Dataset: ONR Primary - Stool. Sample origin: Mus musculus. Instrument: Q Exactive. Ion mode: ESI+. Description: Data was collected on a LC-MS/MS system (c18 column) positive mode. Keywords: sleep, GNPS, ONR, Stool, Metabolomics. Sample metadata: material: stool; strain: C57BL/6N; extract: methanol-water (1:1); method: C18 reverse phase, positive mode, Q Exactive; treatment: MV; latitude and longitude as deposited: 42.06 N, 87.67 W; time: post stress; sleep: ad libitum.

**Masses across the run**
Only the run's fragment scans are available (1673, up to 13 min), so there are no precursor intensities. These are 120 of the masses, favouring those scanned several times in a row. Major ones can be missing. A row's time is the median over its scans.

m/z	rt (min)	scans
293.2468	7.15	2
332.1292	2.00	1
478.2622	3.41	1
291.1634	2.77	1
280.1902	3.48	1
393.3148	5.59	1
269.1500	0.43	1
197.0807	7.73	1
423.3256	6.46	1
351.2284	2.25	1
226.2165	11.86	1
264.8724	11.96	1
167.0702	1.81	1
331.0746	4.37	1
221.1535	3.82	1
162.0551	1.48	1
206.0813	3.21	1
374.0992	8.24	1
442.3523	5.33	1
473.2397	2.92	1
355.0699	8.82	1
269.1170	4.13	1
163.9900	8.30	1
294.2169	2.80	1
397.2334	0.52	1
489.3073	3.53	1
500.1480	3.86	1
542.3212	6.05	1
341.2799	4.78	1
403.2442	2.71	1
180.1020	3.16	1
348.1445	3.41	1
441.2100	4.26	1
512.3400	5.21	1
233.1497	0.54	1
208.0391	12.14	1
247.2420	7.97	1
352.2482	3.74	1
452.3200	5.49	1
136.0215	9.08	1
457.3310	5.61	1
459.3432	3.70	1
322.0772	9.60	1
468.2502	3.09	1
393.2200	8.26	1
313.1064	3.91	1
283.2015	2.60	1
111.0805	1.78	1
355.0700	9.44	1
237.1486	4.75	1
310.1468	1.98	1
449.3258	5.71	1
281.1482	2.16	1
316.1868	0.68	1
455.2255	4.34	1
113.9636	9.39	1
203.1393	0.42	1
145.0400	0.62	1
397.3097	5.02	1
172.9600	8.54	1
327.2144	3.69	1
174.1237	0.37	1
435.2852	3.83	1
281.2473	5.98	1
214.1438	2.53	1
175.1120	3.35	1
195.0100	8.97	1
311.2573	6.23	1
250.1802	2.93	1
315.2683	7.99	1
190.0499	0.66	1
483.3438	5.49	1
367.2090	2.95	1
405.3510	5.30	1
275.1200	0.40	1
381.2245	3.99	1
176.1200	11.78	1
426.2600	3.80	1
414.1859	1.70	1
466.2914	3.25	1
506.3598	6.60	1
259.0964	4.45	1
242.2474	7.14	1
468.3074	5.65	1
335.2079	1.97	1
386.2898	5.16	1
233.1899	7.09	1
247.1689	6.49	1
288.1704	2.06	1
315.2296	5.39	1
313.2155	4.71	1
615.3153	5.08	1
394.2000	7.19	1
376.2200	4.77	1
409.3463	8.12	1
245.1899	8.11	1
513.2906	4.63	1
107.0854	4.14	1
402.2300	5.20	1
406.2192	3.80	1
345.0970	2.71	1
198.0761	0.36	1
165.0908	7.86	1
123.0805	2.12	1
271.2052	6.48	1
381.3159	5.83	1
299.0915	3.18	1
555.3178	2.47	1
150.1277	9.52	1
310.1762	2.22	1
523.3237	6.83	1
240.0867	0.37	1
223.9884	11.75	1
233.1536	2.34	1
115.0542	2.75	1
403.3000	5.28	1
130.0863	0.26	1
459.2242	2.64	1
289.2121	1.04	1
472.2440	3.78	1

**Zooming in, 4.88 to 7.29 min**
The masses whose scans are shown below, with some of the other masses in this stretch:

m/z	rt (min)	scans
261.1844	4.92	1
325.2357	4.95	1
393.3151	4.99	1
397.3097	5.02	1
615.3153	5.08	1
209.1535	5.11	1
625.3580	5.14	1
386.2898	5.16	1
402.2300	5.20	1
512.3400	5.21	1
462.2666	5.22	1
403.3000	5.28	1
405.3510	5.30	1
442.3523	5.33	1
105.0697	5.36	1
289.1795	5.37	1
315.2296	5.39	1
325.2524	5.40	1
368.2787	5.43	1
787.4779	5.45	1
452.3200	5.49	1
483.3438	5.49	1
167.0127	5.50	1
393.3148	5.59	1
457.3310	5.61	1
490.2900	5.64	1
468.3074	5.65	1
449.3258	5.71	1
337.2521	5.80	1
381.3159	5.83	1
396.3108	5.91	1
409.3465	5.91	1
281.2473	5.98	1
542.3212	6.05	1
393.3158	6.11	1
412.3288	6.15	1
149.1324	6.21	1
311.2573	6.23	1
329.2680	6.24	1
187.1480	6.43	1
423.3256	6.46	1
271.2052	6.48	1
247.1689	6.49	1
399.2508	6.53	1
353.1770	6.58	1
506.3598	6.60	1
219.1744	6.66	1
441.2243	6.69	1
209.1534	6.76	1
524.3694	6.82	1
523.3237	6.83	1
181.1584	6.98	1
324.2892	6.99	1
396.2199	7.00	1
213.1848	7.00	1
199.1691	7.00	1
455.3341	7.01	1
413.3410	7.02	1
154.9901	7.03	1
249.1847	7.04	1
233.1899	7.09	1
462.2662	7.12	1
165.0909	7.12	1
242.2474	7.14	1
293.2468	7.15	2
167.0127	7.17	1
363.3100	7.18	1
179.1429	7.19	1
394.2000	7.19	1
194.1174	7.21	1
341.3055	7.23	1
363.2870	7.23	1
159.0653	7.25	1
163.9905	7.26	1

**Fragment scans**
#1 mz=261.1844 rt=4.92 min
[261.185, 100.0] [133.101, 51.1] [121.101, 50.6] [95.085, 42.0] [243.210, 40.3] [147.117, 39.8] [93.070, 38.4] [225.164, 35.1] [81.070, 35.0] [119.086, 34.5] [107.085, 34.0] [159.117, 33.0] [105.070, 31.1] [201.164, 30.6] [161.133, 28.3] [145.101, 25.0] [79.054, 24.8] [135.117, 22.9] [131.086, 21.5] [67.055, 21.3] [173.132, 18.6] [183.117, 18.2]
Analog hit: Dihydrotestosterone | CC12CCC3C(CCC4CC(=O)CCC43C)C1CCC2O | [M+H]+ | delta -30.0470 | -C2H6. Ion C17H25O2+, neutral C17H24O2. The scaffold is a hypothesis.
Peaks: 67.055 C5H7+; 79.054 C6H7+; 81.070 C6H9+; 93.070 C7H9+; 95.085 C7H11+; 105.070 C8H9+; 107.085 C8H11+; 119.086 C9H11+; 121.101 C9H13+; 131.086 C10H11+; 133.101 C10H13+; 135.117 C10H15+; 145.101 C11H13+; 147.117 C11H15+; 159.117 C12H15+; 161.133 C12H17+; 173.132 C13H17+ loss of C4H8O2; 183.117 C14H15+; 201.164 C15H21+ loss of C2H4O2; 225.164 C17H21+ loss of 2 H2O; 261.185 C17H25O2+ precursor

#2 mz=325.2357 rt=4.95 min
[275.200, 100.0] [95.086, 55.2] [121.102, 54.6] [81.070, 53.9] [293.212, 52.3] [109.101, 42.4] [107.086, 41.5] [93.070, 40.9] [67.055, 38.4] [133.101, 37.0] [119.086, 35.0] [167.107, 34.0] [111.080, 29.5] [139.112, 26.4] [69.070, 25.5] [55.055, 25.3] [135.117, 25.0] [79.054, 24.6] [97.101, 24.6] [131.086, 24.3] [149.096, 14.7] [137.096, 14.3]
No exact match. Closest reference: FA 18:2;O3 ([M+H-H2O]+ 311.2217), shifted by +14.0157 (+CH2). That gives C19H33O4+. Suggests one more CH2 (methylated form or homolog). The link is tentative.
Peaks: 55.055 C4H7+; 67.055 C5H7+; 69.070 C5H9+; 79.054 C6H7+; 81.070 C6H9+; 93.070 C7H9+; 95.086 C7H11+; 97.101 C7H13+; 107.086 C8H11+; 109.101 C8H13+; 111.080 C7H11O+; 119.086 C9H11+; 121.102 C9H13+; 131.086 C10H11+; 133.101 C10H13+; 135.117 C10H15+; 137.096 C9H13O+; 139.112 C9H15O+; 149.096 C10H13O+; 275.200 C18H27O2+; 293.212 C18H29O3+ loss of CH4O

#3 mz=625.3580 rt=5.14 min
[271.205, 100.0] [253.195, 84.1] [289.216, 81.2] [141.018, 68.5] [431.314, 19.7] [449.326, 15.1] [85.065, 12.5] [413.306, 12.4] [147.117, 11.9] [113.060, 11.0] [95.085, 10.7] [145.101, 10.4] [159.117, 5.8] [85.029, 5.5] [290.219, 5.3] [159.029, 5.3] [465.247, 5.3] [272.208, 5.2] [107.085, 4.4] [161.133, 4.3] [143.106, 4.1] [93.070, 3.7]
C33H53O11+; most likely C33H52O11 as [M+H]+. No structure assigned. (p = 0.99). Likely class: Steroids and steroid derivatives.
Peaks: 85.029 C4H5O2+; 85.065 C5H9O+; 95.085 C7H11+; 107.085 C8H11+; 113.060 C6H9O2+; 141.018 C6H5O4+; 143.106 C8H15O2+; 145.101 C11H13+; 147.117 C11H15+; 159.029 C6H7O5+; 159.117 C12H15+; 161.133 C12H17+; 253.195 C19H25+; 271.205 C19H27O+; 289.216 C19H29O2+; 413.306 C27H41O3+; 431.314 C27H43O4+; 449.326 C27H45O5+; 465.247 C25H37O8+

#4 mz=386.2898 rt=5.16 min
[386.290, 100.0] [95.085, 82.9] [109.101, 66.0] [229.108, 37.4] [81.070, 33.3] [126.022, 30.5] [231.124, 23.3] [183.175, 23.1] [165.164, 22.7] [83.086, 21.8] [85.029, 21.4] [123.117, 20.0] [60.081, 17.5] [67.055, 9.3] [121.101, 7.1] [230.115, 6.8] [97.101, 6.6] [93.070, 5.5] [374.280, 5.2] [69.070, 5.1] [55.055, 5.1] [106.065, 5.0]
Composition C21H40NO5+; not identified further. (p = 1.00).
Peaks: 55.055 C4H7+; 60.081 C3H10N+; 67.055 C5H7+; 69.070 C5H9+; 81.070 C6H9+; 83.086 C6H11+; 85.029 C4H5O2+; 93.070 C7H9+; 95.085 C7H11+; 97.101 C7H13+; 106.065 C7H8N+; 109.101 C8H13+; 121.101 C9H13+; 123.117 C9H15+; 165.164 C12H21+; 183.175 C12H23O+; 386.290 C21H40NO5+ precursor

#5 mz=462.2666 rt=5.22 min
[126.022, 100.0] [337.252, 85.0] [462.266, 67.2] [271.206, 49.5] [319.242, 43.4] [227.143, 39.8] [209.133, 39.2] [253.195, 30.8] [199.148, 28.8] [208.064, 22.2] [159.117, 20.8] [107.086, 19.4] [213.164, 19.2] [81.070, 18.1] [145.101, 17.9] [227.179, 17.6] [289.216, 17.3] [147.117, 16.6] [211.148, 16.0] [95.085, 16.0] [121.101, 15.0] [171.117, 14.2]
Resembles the [M+H-2H2O]+ spectrum of (((7a,12b)-7,12-dihydroxy-24-oxocholan-24-yl)amino)ethanesulfonic acid (CC(CCC(=O)NCCS(=O)(=O)O)C1CCC2C3C(O)CC4CCCCC4(C)C3CC(O)C12C, m/z 464.2829); the precursor differs by -H2. That gives C26H40NO4S+. The link is tentative.
Peaks: 81.070 C6H9+; 95.085 C7H11+; 107.086 C8H11+; 121.101 C9H13+; 126.022 C2H8NO3S+; 145.101 C11H13+; 147.117 C11H15+; 159.117 C12H15+; 171.117 C13H15+; 199.148 C15H19+; 208.064 C7H14NO4S+; 209.133 C16H17+; 211.148 C16H19+; 213.164 C16H21+; 227.143 C16H19O+; 227.179 C17H23+; 319.242 C24H31+; 337.252 C24H33O+; 462.266 C26H40NO4S+ precursor

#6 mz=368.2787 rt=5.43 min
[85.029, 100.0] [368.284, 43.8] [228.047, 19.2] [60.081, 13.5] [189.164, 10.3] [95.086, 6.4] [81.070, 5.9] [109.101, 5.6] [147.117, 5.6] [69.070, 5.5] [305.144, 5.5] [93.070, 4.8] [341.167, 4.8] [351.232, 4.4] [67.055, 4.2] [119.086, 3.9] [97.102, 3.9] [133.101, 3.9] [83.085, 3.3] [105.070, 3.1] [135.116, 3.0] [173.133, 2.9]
Composition C21H38NO4+; not identified further. (p = 1.00). Likely class: Fatty Acyls.
Peaks: 60.081 C3H10N+; 67.055 C5H7+; 69.070 C5H9+; 81.070 C6H9+; 85.029 C4H5O2+; 93.070 C7H9+; 95.086 C7H11+; 109.101 C8H13+; 147.117 C11H15+; 189.164 C14H21+; 368.284 C21H38NO4+ precursor

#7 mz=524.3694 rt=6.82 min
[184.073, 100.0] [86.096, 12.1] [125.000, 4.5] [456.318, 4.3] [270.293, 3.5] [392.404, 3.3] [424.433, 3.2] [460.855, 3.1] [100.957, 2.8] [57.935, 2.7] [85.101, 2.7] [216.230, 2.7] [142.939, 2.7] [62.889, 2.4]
Tentative composition C26H55NO7P+. A better scan would help confirm this. (p = 0.84).
Peaks: 86.096 C5H12N+; 125.000 C2H6O4P+; 184.073 C5H15NO4P+

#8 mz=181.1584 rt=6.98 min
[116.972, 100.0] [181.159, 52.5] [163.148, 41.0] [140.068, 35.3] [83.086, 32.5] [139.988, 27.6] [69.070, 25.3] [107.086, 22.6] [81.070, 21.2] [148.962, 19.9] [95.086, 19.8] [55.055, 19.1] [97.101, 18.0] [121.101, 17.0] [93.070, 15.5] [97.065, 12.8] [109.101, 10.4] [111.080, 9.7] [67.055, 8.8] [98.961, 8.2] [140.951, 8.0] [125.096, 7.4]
Composition C12H21O+; not identified further. (p = 1.00).
Peaks: 55.055 C4H7+; 67.055 C5H7+; 69.070 C5H9+; 81.070 C6H9+; 83.086 C6H11+ loss of C6H10O; 93.070 C7H9+ loss of C5H12O; 95.086 C7H11+ loss of C5H10O; 97.065 C6H9O+ loss of C6H12; 97.101 C7H13+ loss of C5H8O; 107.086 C8H11+ loss of C4H10O; 109.101 C8H13+ loss of C4H8O; 111.080 C7H11O+ loss of C5H10; 121.101 C9H13+ loss of C3H8O; 125.096 C8H13O+ loss of C4H8; 163.148 C12H19+ loss of H2O; 181.159 C12H21O+ precursor

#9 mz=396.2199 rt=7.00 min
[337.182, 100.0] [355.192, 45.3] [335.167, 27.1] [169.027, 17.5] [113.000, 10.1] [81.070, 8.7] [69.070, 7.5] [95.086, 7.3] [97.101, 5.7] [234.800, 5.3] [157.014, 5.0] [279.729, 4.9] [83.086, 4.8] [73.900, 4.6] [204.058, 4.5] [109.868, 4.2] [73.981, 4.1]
By mass alone: 97.101 C7H13+, 95.086 C7H11+, 81.070 C6H9+, 69.070 C5H9+.

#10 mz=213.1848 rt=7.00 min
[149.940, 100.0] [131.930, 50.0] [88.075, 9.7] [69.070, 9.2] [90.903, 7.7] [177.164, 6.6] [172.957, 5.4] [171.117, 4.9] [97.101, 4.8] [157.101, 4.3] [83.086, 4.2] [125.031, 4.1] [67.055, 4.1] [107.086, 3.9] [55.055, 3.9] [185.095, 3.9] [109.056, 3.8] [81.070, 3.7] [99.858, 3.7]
Likely inorganic or metal-containing ion. (p = 0.80)

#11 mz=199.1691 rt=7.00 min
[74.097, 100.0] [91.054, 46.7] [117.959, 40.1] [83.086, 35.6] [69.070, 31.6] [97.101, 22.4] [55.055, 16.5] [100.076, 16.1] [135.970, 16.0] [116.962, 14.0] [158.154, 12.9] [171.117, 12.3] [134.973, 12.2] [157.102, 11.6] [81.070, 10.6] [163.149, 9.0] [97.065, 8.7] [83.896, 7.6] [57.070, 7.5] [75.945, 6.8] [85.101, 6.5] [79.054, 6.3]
C12H23O2+; most likely C12H22O2 as [M+H]+. No structure assigned.

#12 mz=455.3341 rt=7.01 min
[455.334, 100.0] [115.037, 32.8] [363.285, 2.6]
C24H48NaO6+; most likely C24H48O6 as [M+Na]+. No structure assigned. (p = 1.00).
Peaks: 115.037 C3H8NaO3+; 363.285 C21H40NaO3+ loss of C3H8O3; 455.334 C24H48NaO6+ precursor

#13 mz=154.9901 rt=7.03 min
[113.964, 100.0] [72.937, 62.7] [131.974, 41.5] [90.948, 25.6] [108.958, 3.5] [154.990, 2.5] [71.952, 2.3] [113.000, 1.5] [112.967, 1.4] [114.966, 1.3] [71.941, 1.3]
Likely inorganic or metal-containing ion. (p = 0.80)

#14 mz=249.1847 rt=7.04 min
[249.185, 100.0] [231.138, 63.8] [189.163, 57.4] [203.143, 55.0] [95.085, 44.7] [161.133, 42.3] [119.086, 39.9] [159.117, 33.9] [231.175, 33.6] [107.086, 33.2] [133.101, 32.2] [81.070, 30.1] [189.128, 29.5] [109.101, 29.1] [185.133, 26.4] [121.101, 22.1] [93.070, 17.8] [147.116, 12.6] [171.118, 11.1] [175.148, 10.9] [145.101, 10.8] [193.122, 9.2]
Composition C16H25O2+; not identified further. (p = 1.00).
Peaks: 81.070 C6H9+; 93.070 C7H9+; 95.085 C7H11+; 107.086 C8H11+; 109.101 C8H13+; 119.086 C9H11+; 121.101 C9H13+; 133.101 C10H13+; 145.101 C11H13+; 147.116 C11H15+; 159.117 C12H15+ loss of C4H10O2; 161.133 C12H17+ loss of C4H8O2; 171.118 C13H15+; 175.148 C13H19+ loss of C3H6O2; 185.133 C14H17+; 189.128 C13H17O+ loss of C3H8O; 189.163 C14H21+ loss of C2H4O2; 193.122 C12H17O2+ loss of C4H8; 203.143 C14H19O+ loss of C2H6O; 231.175 C16H23O+ loss of H2O; 249.185 C16H25O2+ precursor

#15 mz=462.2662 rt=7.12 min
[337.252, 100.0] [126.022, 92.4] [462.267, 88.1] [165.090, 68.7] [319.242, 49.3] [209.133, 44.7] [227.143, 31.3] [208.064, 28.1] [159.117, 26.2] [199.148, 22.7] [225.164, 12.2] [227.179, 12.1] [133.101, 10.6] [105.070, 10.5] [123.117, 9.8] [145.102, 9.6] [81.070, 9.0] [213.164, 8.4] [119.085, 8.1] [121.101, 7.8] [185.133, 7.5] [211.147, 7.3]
Tentative composition C26H40NO4S+. (p = 0.64).
Peaks: 81.070 C6H9+; 105.070 C8H9+; 119.085 C9H11+; 121.101 C9H13+; 123.117 C9H15+; 126.022 C2H8NO3S+; 133.101 C10H13+; 145.102 C11H13+; 159.117 C12H15+; 165.090 C10H13O2+; 185.133 C14H17+; 199.148 C15H19+; 208.064 C7H14NO4S+; 209.133 C16H17+; 211.147 C16H19+; 213.164 C16H21+; 225.164 C17H21+; 227.143 C16H19O+; 227.179 C17H23+; 319.242 C24H31+; 337.252 C24H33O+; 462.267 C26H40NO4S+ precursor

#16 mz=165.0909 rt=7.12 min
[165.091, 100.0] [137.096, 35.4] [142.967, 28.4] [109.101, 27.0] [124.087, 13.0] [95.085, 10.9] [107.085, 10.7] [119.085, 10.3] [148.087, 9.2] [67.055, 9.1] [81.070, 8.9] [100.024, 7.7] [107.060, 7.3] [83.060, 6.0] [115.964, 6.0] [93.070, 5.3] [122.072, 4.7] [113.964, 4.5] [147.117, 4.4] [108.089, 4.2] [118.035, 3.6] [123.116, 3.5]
Tentatively Duroquinone, CC1=C(C)C(=O)C(C)=C(C)C1=O (C10H12O2, [M+H]+). (p = 0.60).
Peaks: 67.055 C5H7+ loss of C5H6O2; 81.070 C6H9+ loss of C4H4O2; 93.070 C7H9+ loss of C3H4O2; 95.085 C7H11+ loss of C3H2O2; 107.085 C8H11+ loss of C2H2O2; 109.101 C8H13+ loss of C2O2; 119.085 C9H11+ loss of CH2O2; 122.072 C8H10O+•; 137.096 C9H13O+ loss of CO; 165.091 C10H13O2+ precursor
Candidates for C10H12O2 [M+H]+, with the chance of each: Duroquinone, CC1=C(C)C(=O)C(C)=C(C)C1=O, p=0.60; CC1=C2CCC(C)C=C2OC1=O, p=0.04; none of these, p=0.36

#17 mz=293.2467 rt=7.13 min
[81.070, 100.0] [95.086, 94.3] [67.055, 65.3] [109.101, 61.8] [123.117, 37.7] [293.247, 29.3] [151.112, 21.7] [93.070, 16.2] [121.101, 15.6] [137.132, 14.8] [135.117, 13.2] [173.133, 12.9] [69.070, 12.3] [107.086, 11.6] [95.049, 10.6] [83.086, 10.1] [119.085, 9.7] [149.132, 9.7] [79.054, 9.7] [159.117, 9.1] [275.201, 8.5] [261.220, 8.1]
A weak lead: FA 18:3 methyl ester, C19H32O2, [M+H]+. (p = 0.84).
Peaks: 67.055 C5H7+; 69.070 C5H9+; 79.054 C6H7+; 81.070 C6H9+; 83.086 C6H11+; 93.070 C7H9+; 95.049 C6H7O+; 95.086 C7H11+; 107.086 C8H11+; 109.101 C8H13+; 119.085 C9H11+; 121.101 C9H13+; 123.117 C9H15+; 135.117 C10H15+; 137.132 C10H17+; 149.132 C11H17+; 151.112 C10H15O+; 159.117 C12H15+; 261.220 C18H29O+ loss of CH4O; 293.247 C19H33O2+ precursor

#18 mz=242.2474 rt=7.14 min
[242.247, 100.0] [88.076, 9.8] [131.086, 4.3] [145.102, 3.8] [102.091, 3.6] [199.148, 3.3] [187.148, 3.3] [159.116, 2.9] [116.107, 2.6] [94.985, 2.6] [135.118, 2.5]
Tentative composition C15H32NO+.

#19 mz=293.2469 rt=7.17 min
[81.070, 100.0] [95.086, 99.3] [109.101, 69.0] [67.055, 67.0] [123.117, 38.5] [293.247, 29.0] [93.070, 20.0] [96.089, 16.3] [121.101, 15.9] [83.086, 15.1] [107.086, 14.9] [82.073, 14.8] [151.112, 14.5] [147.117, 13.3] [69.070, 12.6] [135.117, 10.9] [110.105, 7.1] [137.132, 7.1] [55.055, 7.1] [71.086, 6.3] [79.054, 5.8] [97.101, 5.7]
A weak lead: FA 18:3 methyl ester, C19H32O2, [M+H]+. (p = 0.82).
Peaks: 55.055 C4H7+; 67.055 C5H7+; 69.070 C5H9+; 71.086 C5H11+; 79.054 C6H7+; 81.070 C6H9+; 83.086 C6H11+; 93.070 C7H9+; 95.086 C7H11+; 97.101 C7H13+; 107.086 C8H11+; 109.101 C8H13+; 121.101 C9H13+; 123.117 C9H15+; 135.117 C10H15+; 137.132 C10H17+; 147.117 C11H15+; 151.112 C10H15O+; 293.247 C19H33O2+ precursor

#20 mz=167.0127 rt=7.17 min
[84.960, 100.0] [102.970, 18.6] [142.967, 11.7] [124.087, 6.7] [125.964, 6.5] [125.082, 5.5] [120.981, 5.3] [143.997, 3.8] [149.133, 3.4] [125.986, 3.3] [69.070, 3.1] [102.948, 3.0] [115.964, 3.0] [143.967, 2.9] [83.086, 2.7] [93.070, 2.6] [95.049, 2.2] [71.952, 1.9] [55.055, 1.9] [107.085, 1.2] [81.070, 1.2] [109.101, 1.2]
Likely inorganic or metal-containing ion. (p = 0.80)

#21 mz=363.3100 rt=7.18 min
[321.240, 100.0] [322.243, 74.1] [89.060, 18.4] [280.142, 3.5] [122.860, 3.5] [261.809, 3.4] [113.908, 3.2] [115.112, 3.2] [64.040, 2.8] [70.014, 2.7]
Composition C20H43O5+; not identified further. A better scan would help confirm this. Much of the strong signal is not assigned to this ion.

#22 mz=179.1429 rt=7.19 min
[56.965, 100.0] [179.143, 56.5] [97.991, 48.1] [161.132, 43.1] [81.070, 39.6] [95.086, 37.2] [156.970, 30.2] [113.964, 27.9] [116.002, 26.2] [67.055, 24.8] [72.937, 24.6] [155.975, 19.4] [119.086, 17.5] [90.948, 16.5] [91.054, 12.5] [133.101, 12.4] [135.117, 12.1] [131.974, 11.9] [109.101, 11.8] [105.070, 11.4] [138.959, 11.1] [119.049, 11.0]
C12H19O+; most likely C12H18O as [M+H]+. No structure assigned. Much of the strong signal is not assigned to this ion.

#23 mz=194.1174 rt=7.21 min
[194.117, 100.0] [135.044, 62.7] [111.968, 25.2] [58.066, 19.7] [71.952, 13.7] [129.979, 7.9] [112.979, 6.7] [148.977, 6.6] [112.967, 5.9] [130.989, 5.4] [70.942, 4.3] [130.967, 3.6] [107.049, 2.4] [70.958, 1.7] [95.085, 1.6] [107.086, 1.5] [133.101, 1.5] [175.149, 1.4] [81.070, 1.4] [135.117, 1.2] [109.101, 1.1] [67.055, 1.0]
Tentatively (4-carboxyphenyl)methyl-trimethylazanium, C[N+](C)(C)Cc1ccc(C(=O)O)cc1 (C11H16NO2, [M]+). (p = 0.52).
Peaks: 58.066 C3H8N+; 135.044 C8H7O2+ loss of C3H9N; 194.117 C11H16NO2+ precursor
Candidates for C11H16NO2 [M]+, with the chance of each: (4-carboxyphenyl)methyl-trimethylazanium, C[N+](C)(C)Cc1ccc(C(=O)O)cc1, p=0.52; none of these, p=0.48

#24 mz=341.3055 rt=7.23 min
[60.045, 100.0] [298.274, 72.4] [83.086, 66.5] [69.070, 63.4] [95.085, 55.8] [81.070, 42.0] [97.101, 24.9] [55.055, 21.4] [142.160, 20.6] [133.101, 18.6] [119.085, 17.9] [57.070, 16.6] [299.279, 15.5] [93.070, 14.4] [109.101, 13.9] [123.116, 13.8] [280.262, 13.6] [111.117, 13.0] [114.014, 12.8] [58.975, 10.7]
Tentative composition C21H41O3+. A better scan would help confirm this. (p = 0.77).
Peaks: 55.055 C4H7+; 57.070 C4H9+; 69.070 C5H9+; 81.070 C6H9+; 83.086 C6H11+; 93.070 C7H9+; 95.085 C7H11+; 97.101 C7H13+; 109.101 C8H13+; 111.117 C8H15+; 119.085 C9H11+; 123.116 C9H15+; 133.101 C10H13+

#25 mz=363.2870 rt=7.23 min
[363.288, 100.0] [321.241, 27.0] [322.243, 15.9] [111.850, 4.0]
Tentative composition C21H40NaO3+. (p = 0.59).
Peaks: 321.241 C18H34NaO3+ loss of C3H6; 363.288 C21H40NaO3+ precursor

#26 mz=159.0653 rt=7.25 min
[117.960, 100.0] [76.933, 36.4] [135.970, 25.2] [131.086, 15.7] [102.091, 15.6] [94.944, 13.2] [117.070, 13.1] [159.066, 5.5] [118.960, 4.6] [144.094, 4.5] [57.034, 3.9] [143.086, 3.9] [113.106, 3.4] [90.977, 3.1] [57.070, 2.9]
Likely inorganic or metal-containing ion. A better scan would help confirm this. (p = 0.78)

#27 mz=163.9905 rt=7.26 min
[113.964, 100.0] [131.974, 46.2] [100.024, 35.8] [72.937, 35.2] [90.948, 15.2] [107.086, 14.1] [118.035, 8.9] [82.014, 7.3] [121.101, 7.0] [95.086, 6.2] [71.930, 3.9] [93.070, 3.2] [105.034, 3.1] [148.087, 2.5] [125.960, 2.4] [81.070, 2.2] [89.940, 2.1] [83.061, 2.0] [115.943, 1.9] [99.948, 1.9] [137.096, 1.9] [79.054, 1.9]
Likely inorganic or metal-containing ion. (p = 0.80)

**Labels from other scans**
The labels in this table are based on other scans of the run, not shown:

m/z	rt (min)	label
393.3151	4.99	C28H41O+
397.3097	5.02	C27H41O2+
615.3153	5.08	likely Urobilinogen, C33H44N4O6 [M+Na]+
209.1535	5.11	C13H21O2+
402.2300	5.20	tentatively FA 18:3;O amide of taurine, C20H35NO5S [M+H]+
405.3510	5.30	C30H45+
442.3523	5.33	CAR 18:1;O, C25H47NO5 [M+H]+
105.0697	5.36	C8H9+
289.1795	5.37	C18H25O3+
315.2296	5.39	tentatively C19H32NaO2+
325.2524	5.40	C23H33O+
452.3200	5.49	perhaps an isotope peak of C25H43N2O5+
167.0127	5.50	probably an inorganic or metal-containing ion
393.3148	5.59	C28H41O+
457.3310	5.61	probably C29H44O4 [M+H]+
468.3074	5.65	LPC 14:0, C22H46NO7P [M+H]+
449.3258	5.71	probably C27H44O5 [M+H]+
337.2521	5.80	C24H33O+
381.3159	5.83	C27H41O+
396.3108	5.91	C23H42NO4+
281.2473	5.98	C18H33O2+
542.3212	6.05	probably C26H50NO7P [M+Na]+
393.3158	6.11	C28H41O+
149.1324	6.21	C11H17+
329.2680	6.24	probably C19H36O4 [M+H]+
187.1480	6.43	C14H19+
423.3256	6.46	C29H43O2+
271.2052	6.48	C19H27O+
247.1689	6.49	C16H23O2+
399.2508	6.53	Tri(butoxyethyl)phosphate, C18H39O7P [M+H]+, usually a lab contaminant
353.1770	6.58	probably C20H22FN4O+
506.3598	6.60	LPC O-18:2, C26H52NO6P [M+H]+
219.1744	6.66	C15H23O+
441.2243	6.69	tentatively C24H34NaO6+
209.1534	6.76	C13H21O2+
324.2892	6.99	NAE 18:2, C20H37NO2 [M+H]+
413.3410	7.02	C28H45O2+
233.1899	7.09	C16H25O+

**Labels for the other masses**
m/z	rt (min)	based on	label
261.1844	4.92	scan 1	probably C17H24O2 [M+H]+
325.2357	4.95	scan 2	C19H33O4+
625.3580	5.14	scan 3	probably C33H52O11 [M+H]+
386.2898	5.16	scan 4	C21H40NO5+
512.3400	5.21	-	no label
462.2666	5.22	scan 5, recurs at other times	C26H40NO4S+ (perhaps background, or a peak's tail)
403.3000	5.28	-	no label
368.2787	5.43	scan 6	C21H38NO4+
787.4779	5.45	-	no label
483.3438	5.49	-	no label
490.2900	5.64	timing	probably [M+Na]+ of the molecule that gives 468.3074 (LPC 14:0)
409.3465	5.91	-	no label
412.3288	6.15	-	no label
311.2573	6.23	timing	probably [M+H-H2O]+ of the molecule that gives 329.2680 (C19H36O4)
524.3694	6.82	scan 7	tentatively C26H55NO7P+
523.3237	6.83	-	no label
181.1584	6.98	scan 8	C12H21O+
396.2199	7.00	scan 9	no label
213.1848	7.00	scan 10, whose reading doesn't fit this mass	no label
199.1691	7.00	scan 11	probably C12H22O2 [M+H]+
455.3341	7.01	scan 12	probably C24H48O6 [M+Na]+
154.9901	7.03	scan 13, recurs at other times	probably an inorganic or metal-containing ion (perhaps background, or a peak's tail)
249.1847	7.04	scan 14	C16H25O2+
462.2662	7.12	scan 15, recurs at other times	tentatively C26H40NO4S+ (perhaps background, or a peak's tail)
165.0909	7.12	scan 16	tentatively Duroquinone, C10H12O2 [M+H]+
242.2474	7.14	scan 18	tentatively C15H32NO+
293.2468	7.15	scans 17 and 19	tentatively FA 18:3 methyl ester, C19H32O2 [M+H]+
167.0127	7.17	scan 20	probably an inorganic or metal-containing ion
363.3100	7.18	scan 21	probably C20H43O5+ (the spectrum may be mixed)
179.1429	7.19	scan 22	probably C12H18O [M+H]+ (the spectrum may be mixed)
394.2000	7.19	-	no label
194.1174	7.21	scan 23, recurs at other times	tentatively (4-carboxyphenyl)methyl-trimethylazanium, C11H16NO2 [M]+, usually a lab contaminant (perhaps background, or a peak's tail)
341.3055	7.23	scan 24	tentatively C21H41O3+
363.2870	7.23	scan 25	tentatively C21H40NaO3+
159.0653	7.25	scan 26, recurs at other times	probably an inorganic or metal-containing ion (perhaps background, or a peak's tail)
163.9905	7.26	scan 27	probably an inorganic or metal-containing ion

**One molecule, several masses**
- At 5.65 min, 2 masses probably come from one molecule, LPC 14:0 (C22H46NO7P): 468.3074 [M+H]+ and 490.2900 [M+Na]+.
- At 6.24 min, 2 masses probably come from one molecule, C19H36O4: 329.2680 [M+H]+ and 311.2573 [M+H-H2O]+.